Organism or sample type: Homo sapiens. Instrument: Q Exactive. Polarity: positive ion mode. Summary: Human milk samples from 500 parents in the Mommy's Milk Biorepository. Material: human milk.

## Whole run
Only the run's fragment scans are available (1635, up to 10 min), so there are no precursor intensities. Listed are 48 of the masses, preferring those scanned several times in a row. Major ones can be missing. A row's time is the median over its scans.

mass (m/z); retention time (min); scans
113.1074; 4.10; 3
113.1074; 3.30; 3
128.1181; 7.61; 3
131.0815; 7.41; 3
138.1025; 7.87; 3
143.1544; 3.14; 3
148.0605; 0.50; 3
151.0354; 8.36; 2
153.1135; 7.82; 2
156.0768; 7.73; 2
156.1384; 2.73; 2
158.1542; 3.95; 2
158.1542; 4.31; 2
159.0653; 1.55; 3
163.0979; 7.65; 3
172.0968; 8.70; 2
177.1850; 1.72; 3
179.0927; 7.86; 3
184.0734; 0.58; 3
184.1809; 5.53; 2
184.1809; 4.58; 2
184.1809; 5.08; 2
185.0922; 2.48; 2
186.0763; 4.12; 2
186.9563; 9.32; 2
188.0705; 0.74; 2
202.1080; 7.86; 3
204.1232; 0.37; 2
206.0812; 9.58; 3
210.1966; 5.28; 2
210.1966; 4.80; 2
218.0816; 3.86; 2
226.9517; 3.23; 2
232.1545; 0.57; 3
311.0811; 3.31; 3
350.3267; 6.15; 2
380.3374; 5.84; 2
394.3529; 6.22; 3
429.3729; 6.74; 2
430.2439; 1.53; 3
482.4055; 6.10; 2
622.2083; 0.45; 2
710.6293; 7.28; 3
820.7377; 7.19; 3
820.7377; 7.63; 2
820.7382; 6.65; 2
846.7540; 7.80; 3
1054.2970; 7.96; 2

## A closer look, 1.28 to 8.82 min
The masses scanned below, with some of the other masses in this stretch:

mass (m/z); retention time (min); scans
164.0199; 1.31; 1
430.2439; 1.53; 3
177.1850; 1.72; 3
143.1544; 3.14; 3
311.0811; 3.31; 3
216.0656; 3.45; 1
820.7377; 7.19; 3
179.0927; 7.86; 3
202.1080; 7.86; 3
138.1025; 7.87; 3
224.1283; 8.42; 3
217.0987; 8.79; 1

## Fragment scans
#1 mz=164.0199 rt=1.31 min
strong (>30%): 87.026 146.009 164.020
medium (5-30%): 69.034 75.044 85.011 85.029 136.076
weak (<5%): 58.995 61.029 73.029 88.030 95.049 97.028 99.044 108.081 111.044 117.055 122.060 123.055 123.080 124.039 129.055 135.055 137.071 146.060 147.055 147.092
Ion formula probably C5H10NOS2+. Confidence 0.59.
Assigned peaks: 69.034 = C4H5O+ (CH5NS2 lost); 85.011 = C4H5S+ (CH5NOS lost); 87.026 = C4H7S+ (CH3NOS lost); 146.009 = C5H8NS2+ (H2O lost); 164.020 = precursor

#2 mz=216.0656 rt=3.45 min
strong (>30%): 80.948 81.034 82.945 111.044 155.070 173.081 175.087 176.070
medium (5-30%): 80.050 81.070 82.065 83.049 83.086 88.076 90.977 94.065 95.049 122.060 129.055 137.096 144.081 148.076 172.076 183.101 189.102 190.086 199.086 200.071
Ion formula probably C12H10NO3+. This ion alone may not settle the call. Much of the strong signal is not assigned to this ion.

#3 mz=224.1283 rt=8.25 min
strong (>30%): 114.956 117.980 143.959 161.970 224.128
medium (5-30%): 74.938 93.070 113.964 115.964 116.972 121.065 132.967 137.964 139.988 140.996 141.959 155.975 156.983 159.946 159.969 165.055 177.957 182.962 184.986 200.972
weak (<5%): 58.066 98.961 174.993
Ion formula probably C12H18NO3+. This scan alone may not settle the call. Much of the strong signal is not assigned to this ion.

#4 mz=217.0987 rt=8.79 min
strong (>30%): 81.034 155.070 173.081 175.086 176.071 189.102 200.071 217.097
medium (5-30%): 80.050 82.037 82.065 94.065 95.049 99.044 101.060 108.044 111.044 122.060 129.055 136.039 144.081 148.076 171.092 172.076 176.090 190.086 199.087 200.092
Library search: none. Formula: undetermined. Fragments with one fitting formula: 171.092 C11H11N2+, 144.081 C10H10N+, 122.060 C7H8NO+, 111.044 C6H7O2+, 108.044 C6H6NO+, 101.060 C5H9O2+, 99.044 C5H7O2+, 95.049 C6H7O+, 94.065 C6H8N+, 82.065 C5H8N+, 81.034 C5H5O+, 80.050 C5H6N+.

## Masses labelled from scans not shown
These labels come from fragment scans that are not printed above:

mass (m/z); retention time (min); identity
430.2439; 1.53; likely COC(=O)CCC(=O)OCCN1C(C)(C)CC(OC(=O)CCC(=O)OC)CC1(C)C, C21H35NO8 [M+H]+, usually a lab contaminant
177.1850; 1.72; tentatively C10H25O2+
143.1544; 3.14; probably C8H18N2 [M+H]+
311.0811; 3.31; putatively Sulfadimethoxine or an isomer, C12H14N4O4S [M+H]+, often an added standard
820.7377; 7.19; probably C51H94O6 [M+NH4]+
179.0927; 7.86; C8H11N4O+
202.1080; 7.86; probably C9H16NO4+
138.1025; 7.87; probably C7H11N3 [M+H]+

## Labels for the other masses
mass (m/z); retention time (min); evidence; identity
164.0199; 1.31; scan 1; tentatively C5H10NOS2+
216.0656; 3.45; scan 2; tentatively C12H10NO3+ (the spectrum may be mixed)
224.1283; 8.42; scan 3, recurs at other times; tentatively C12H18NO3+ (the spectrum may be mixed) (perhaps background, or a peak's tail)
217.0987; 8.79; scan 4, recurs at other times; no label (perhaps background, or a peak's tail)